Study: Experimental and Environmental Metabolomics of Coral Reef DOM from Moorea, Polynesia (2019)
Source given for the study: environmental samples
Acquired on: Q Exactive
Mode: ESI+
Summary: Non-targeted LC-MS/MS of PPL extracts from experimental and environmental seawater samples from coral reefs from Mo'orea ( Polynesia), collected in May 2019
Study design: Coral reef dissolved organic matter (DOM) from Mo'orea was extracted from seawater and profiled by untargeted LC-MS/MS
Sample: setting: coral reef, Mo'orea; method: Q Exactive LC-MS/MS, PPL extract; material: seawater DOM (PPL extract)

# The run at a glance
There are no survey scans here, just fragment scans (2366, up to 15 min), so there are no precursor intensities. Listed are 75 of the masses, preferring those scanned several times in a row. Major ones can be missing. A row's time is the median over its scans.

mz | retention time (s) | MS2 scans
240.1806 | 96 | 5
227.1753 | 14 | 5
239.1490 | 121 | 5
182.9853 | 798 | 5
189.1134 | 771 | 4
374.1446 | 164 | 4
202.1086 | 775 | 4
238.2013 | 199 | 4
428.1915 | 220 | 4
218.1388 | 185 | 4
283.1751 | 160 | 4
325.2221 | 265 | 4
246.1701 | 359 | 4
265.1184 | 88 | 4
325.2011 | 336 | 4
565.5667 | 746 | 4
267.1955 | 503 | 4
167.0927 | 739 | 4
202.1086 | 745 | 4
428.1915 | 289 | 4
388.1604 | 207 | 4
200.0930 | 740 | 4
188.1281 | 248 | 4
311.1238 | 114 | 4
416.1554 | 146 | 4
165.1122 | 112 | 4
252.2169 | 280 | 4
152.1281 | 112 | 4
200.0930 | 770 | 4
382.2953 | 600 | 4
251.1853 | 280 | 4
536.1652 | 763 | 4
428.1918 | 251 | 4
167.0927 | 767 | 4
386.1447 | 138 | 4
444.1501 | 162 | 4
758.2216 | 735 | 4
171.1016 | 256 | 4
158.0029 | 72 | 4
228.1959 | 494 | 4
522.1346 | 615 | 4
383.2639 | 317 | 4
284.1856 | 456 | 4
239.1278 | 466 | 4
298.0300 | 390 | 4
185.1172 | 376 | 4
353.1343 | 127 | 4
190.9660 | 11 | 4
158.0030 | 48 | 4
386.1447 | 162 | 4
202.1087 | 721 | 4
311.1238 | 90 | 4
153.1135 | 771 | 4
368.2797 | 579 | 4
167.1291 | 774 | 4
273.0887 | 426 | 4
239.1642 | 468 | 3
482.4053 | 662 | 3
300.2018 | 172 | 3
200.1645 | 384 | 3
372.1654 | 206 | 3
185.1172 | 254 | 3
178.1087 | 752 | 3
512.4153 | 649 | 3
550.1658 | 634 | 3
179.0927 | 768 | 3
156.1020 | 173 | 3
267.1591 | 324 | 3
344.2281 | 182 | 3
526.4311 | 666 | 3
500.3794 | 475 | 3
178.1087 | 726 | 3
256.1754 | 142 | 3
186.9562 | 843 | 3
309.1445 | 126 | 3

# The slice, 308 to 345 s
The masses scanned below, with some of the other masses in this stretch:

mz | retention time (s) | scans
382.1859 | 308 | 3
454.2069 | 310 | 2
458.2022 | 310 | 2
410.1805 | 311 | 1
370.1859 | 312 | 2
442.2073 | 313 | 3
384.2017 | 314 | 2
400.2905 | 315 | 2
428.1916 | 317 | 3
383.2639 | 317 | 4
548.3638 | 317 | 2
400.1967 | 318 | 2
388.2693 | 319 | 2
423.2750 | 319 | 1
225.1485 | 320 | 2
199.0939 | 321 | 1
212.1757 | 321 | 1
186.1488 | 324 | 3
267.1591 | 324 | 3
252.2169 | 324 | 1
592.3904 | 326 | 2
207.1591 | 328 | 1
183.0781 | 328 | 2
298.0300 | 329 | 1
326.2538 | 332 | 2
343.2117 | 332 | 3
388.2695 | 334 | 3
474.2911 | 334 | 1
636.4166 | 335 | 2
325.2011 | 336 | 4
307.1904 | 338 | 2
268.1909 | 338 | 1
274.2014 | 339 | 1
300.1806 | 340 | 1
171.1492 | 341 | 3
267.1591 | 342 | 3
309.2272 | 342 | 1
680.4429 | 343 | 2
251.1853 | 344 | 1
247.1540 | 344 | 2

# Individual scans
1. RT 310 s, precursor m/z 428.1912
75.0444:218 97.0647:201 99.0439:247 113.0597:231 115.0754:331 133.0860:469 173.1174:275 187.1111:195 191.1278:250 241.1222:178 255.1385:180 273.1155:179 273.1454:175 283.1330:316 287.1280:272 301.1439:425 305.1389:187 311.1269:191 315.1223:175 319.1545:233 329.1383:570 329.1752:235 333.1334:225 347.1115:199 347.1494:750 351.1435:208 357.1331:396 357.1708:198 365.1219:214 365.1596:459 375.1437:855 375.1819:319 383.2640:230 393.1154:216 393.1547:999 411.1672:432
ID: Likely formula C20H26O9 ([M+NH4]+, ion C20H30NO9+).
Peak formulas, by exact mass: 75.0444 C3H7O2+; 97.0647 C6H9O+; 99.0439 C5H7O2+; 113.0597 C6H9O2+; 115.0754 C6H11O2+; 133.0860 C6H13O3+; 173.1174 C9H17O3+; 187.1111 C13H15O+; 191.1278 C9H19O4+; 255.1385 C17H19O2+; 283.1330 C18H19O3+; 287.1280 C17H19O4+; 301.1439 C18H21O4+; 305.1389 C17H21O5+; 315.1223 C18H19O5+; 319.1545 C18H23O5+; 329.1383 C19H21O5+; 333.1334 C18H21O6+; 347.1494 C19H23O6+; 351.1435 C18H23O7+ loss of C2H7NO2; 357.1331 C20H21O6+; 365.1596 C19H25O7+ loss of CH5NO2; 375.1437 C20H23O7+ loss of 2 H2O + NH3; 393.1547 C20H25O8+ loss of H2O + NH3

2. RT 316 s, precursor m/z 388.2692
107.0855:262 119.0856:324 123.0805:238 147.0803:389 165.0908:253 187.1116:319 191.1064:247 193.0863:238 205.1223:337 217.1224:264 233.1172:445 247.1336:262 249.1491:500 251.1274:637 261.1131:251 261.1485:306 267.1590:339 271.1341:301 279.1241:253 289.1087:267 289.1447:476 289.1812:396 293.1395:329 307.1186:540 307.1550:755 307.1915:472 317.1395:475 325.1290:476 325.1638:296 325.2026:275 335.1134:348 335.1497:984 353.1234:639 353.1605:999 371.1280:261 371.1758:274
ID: Ion formula probably C20H38NO6+. A better scan would help confirm this. Much of the strong signal is not assigned to this ion.

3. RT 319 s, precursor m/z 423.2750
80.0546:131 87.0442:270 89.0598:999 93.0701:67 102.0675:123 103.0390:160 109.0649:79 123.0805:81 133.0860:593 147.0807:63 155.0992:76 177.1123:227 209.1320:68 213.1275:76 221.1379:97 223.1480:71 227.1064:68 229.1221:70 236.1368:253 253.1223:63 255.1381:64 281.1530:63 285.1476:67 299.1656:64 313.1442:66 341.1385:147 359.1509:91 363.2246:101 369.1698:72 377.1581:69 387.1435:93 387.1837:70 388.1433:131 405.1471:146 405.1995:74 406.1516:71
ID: By mass alone: 133.0860 C6H13O3+, 123.0805 C8H11O+, 109.0649 C7H9O+, 103.0390 C4H7O3+, 93.0701 C7H9+, 89.0598 C4H9O2+, 87.0442 C4H7O2+. Formula candidates: C24H39O6+, score 0.14.

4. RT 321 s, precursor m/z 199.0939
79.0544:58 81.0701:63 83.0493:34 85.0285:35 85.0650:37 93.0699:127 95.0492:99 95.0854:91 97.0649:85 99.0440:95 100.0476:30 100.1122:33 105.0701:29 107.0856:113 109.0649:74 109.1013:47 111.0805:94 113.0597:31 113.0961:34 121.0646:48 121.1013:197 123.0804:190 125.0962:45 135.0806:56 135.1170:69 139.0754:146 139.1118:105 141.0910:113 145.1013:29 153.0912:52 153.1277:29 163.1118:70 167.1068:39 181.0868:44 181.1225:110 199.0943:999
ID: Ion formula probably C8H16NaO4+.
Peak formulas, by exact mass: 79.0544 C6H7+; 81.0701 C6H9+; 83.0493 C5H7O+; 85.0285 C4H5O2+; 85.0650 C5H9O+; 93.0699 C7H9+; 95.0492 C6H7O+; 95.0854 C7H11+; 97.0649 C6H9O+; 99.0440 C5H7O2+; 105.0701 C8H9+; 107.0856 C8H11+; 109.0649 C7H9O+; 111.0805 C7H11O+; 113.0597 C6H9O2+; 113.0961 C7H13O+ loss of CH3NaO3; 121.0646 C8H9O+; 123.0804 C8H11O+; 125.0962 C8H13O+; 139.0754 C8H11O2+; 141.0910 C8H13O2+; 199.0943 precursor

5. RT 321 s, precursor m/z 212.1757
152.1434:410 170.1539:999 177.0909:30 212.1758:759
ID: Likely formula C11H21N3O ([M+H]+, ion C11H22N3O+).
Peak formulas, by exact mass: 152.1434 C10H18N+ loss of CH4N2O; 170.1539 C10H20NO+ loss of CH2N2; 212.1758 precursor

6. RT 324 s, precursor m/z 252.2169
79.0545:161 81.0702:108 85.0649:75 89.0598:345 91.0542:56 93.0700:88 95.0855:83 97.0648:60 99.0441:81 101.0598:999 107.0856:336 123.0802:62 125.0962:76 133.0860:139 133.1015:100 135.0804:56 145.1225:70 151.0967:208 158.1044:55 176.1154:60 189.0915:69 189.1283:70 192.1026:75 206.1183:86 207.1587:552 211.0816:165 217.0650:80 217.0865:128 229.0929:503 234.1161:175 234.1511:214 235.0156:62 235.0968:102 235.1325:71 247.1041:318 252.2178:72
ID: Ion formula probably C12H30NO4+.
Peak formulas, by exact mass: 79.0545 C6H7+; 81.0702 C6H9+; 85.0649 C5H9O+; 89.0598 C4H9O2+; 91.0542 C7H7+; 93.0700 C7H9+; 95.0855 C7H11+; 97.0648 C6H9O+; 99.0441 C5H7O2+; 101.0598 C5H9O2+; 107.0856 C8H11+; 123.0802 C8H11O+; 125.0962 C8H13O+; 133.0860 C6H13O3+; 133.1015 C10H13+; 151.0967 C6H15O4+; 207.1587 C10H23O4+ loss of C2H7N; 252.2178 precursor

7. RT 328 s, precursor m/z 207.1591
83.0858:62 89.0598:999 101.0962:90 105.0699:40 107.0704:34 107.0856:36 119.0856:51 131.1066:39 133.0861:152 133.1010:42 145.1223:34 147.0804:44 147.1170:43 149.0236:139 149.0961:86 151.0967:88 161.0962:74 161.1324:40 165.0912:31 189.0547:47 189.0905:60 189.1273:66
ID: Tentatively Triethylene glycol monobutyl ether, CCCCOCCOCCOCCO or a related isomer (C10H22O4, [M+H]+). Likely class: Organooxygen compounds.
Peak formulas, by exact mass: 83.0858 C6H11+; 89.0598 C4H9O2+; 101.0962 C6H13O+; 105.0699 C8H9+; 119.0856 C9H11+; 133.0861 C6H13O3+ loss of C4H10O; 151.0967 C6H15O4+ loss of C4H8

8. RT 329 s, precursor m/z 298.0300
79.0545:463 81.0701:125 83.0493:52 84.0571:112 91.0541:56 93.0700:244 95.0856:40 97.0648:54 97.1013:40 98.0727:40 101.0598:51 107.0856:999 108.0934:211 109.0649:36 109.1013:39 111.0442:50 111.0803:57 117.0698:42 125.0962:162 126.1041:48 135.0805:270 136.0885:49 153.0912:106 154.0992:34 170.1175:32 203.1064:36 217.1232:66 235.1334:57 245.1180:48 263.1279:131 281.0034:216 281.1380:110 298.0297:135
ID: Mass differences fit NH3 to 281.0034. Formula candidates: C13H13ClNO3S+, score 0.51. Under C13H13ClNO3S+: fragment formulas: 281.0034 C13H10ClO3S+, 135.0805 C9H11O+, 117.0698 C9H9+, 111.0803 C7H11O+, 111.0442 C6H7O2+, 107.0856 C8H11+, 101.0598 C5H9O2+, 97.0648 C6H9O+, 95.0856 C7H11+, 93.0700 C7H9+, 91.0541 C7H7+, 83.0493 C5H7O+, 81.0701 C6H9+, 79.0545 C6H7+.

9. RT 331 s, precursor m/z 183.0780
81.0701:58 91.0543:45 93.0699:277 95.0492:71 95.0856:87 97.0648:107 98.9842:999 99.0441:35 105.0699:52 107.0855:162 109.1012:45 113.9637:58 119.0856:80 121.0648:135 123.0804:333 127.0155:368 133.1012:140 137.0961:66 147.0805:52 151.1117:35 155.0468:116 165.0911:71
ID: Likely Triethyl phosphate, CCOP(=O)(OCC)OCC or a close isomer (C6H15O4P, [M+H]+).
Peak formulas, by exact mass: 81.0701 C6H9+; 95.0492 C6H7O+; 97.0648 C6H9O+; 98.9842 H4O4P+ loss of C6H12; 127.0155 C2H8O4P+ loss of C4H8; 155.0468 C4H12O4P+ loss of C2H4
Possible structures for C6H15O4P [M+H]+ (probability): Triethyl phosphate, CCOP(=O)(OCC)OCC: 0.48; something else: 0.52

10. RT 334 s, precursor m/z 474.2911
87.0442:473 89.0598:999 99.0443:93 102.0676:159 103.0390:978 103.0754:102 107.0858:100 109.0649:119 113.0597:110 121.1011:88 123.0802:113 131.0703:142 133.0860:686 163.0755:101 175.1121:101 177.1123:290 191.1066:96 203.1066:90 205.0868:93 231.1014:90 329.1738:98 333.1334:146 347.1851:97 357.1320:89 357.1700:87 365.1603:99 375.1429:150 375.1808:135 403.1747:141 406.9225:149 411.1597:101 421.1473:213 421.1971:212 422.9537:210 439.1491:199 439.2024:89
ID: Likely formula C20H40O11 ([M+NH4]+, ion C20H44NO11+). Likely class: Organooxygen compounds. A better scan would help confirm this.
Peak formulas, by exact mass: 87.0442 C4H7O2+; 89.0598 C4H9O2+; 99.0443 C5H7O2+; 103.0390 C4H7O3+; 103.0754 C5H11O2+; 107.0858 C8H11+; 109.0649 C7H9O+; 113.0597 C6H9O2+; 121.1011 C9H13+; 123.0802 C8H11O+; 131.0703 C6H11O3+; 133.0860 C6H13O3+; 163.0755 C10H11O2+; 175.1121 C12H15O+; 177.1123 C8H17O4+; 191.1066 C12H15O2+; 203.1066 C13H15O2+; 205.0868 C12H13O3+; 231.1014 C14H15O3+
Possible structures for C20H40O11 [M+NH4]+ (probability): CC(=O)OCCOCCOCCOCCOCCOCCOCCOCCOCCO (in silico): 0.21; something else: 0.79

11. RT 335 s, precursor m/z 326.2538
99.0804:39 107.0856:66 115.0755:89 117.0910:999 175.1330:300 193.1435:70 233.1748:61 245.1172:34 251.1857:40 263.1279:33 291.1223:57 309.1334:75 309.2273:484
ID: Tentatively PPG (5), CC(O)COC(C)COC(C)COC(C)COC(C)CO or a related isomer (C15H32O6, [M+NH4]+). Likely class: Organooxygen compounds.
Peak formulas, by exact mass: 107.0856 C8H11+; 115.0755 C6H11O2+; 117.0910 C6H13O2+; 175.1330 C9H19O3+; 193.1435 C9H21O4+; 233.1748 C12H25O4+; 251.1857 C12H27O5+ loss of C3H9NO; 309.2273 C15H33O6+ loss of NH3
Possible structures for C15H32O6 [M+NH4]+ (probability): PPG (5), CC(O)COC(C)COC(C)COC(C)COC(C)CO: 0.33; OCCCOCCCOCCCOCCCOCCCO: 0.22; CC(O)COCC(C)OCC(C)OCC(C)OCC(C)O (in silico): 0.06; CC(O)COC(C)COCC(C)OCC(C)OCC(C)O: 0.04; CC(O)COCC(C)OC(C)COCC(C)OC(C)CO: 0.03; something else: 0.32

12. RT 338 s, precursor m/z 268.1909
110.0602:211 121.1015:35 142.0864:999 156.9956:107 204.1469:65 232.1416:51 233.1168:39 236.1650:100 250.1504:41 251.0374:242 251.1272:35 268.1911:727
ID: Likely formula C15H25NO3 ([M+H]+, ion C15H26NO3+).
Peak formulas, by exact mass: 110.0602 C6H8NO+; 142.0864 C7H12NO2+; 236.1650 C14H22NO2+ loss of CH4O; 268.1911 precursor

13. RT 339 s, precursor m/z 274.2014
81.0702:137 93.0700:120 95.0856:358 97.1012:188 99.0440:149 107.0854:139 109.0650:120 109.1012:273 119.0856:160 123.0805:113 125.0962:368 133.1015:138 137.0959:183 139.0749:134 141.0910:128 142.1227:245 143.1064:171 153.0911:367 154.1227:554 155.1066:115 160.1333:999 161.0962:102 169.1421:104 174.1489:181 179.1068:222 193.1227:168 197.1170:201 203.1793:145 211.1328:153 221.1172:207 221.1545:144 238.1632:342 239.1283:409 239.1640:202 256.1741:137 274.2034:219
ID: Ion formula probably C14H28NO4+.
Peak formulas, by exact mass: 81.0702 C6H9+; 93.0700 C7H9+; 95.0856 C7H11+; 97.1012 C7H13+; 99.0440 C5H7O2+; 107.0854 C8H11+; 109.0650 C7H9O+; 109.1012 C8H13+; 119.0856 C9H11+; 123.0805 C8H11O+; 125.0962 C8H13O+; 133.1015 C10H13+; 137.0959 C9H13O+; 139.0749 C8H11O2+; 141.0910 C8H13O2+; 143.1064 C8H15O2+; 154.1227 C9H16NO+; 155.1066 C9H15O2+; 160.1333 C8H18NO2+; 161.0962 C11H13O+; 174.1489 C9H20NO2+; 179.1068 C11H15O2+; 193.1227 C12H17O2+; 197.1170 C11H17O3+; 211.1328 C12H19O3+; 221.1545 C14H21O2+ loss of 2 H2O + NH3; 239.1640 C14H23O3+ loss of H2O + NH3; 274.2034 precursor

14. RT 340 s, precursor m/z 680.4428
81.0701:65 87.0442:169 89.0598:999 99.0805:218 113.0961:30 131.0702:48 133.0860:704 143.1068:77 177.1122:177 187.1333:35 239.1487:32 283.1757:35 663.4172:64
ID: Tentatively OCCOCCOCCOCCOCCOCCOCCCCOCCOCCOCCOCCOCCOCCOCCO or a related isomer (C30H62O15, [M+NH4]+). Likely class: Organooxygen compounds.
Peak formulas, by exact mass: 81.0701 C6H9+; 87.0442 C4H7O2+; 89.0598 C4H9O2+; 99.0805 C6H11O+; 131.0702 C6H11O3+; 133.0860 C6H13O3+; 143.1068 C8H15O2+; 177.1122 C8H17O4+; 663.4172 C30H63O15+ loss of NH3

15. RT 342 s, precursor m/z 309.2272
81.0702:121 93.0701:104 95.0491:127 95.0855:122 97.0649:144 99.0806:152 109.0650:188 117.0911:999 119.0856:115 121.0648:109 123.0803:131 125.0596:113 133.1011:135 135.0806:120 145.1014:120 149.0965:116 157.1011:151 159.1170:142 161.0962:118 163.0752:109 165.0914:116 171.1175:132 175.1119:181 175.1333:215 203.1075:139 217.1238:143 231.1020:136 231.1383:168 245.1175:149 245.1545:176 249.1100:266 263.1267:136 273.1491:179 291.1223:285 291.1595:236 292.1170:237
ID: Likely formula C15H32O6 ([M+H]+, ion C15H33O6+). A better scan would help confirm this.
Peak formulas, by exact mass: 81.0702 C6H9+; 93.0701 C7H9+; 95.0491 C6H7O+; 95.0855 C7H11+; 97.0649 C6H9O+; 99.0806 C6H11O+; 109.0650 C7H9O+; 117.0911 C6H13O2+; 119.0856 C9H11+; 121.0648 C8H9O+; 123.0803 C8H11O+; 125.0596 C7H9O2+; 133.1011 C10H13+; 135.0806 C9H11O+; 145.1014 C11H13+; 149.0965 C10H13O+; 157.1011 C12H13+; 159.1170 C12H15+; 161.0962 C11H13O+; 165.0914 C10H13O2+; 175.1333 C9H19O3+

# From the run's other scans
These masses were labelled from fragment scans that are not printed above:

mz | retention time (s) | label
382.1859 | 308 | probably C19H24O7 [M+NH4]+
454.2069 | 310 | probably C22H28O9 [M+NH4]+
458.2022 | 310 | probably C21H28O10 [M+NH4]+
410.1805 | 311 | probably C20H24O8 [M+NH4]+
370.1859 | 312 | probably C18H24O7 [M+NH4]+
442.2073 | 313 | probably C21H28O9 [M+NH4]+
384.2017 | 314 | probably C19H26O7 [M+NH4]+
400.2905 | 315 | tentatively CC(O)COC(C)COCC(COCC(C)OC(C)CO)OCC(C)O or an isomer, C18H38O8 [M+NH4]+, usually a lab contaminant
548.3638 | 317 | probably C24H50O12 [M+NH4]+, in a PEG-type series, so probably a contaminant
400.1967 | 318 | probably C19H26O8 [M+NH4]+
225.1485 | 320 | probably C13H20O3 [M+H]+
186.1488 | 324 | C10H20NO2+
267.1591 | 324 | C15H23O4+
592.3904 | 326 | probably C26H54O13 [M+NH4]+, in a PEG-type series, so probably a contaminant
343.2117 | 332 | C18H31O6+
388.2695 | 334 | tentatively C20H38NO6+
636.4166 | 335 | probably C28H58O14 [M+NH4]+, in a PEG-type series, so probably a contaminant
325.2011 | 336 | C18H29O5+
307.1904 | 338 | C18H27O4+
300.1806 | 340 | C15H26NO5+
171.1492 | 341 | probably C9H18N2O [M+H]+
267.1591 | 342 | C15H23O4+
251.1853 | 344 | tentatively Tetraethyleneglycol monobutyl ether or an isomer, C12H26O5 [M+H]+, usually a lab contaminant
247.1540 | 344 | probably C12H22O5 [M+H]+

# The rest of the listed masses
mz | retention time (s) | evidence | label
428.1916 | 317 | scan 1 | probably C20H26O9 [M+NH4]+
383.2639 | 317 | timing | probably [M+H]+ of the molecule that gives 400.2905 (tentatively CC(O)COC(C)COCC(COCC(C)OC(C)CO)OCC(C)O or an isomer), usually a lab contaminant
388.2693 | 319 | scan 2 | tentatively C20H38NO6+ (the spectrum may be mixed)
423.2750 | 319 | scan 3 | unassigned
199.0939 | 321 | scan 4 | tentatively C8H16NaO4+
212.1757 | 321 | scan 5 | probably C11H21N3O [M+H]+
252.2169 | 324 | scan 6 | tentatively C12H30NO4+
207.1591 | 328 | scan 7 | tentatively Triethylene glycol monobutyl ether or an isomer, C10H22O4 [M+H]+, usually a lab contaminant
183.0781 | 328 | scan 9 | likely Triethyl phosphate or an isomer, C6H15O4P [M+H]+, usually a lab contaminant
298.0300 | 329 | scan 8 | unassigned
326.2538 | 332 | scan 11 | tentatively PPG (5) or an isomer, C15H32O6 [M+NH4]+, usually a lab contaminant
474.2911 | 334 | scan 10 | probably C20H40O11 [M+NH4]+
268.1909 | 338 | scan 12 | probably C15H25NO3 [M+H]+
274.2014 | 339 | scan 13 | tentatively C14H28NO4+
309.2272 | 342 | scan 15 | probably C15H32O6 [M+H]+
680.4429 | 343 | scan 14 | tentatively OCCOCCOCCOCCOCCOCCOCCCCOCCOCCOCCOCCOCCOCCOCCO or an isomer, C30H62O15 [M+NH4]+, usually a lab contaminant

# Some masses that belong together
- At 315 s, 2 masses probably come from one molecule, tentatively CC(O)COC(C)COCC(COCC(C)OC(C)CO)OCC(C)O or an isomer (C18H38O8), usually a lab contaminant: 400.2905 [M+NH4]+ and 383.2639 [M+H]+.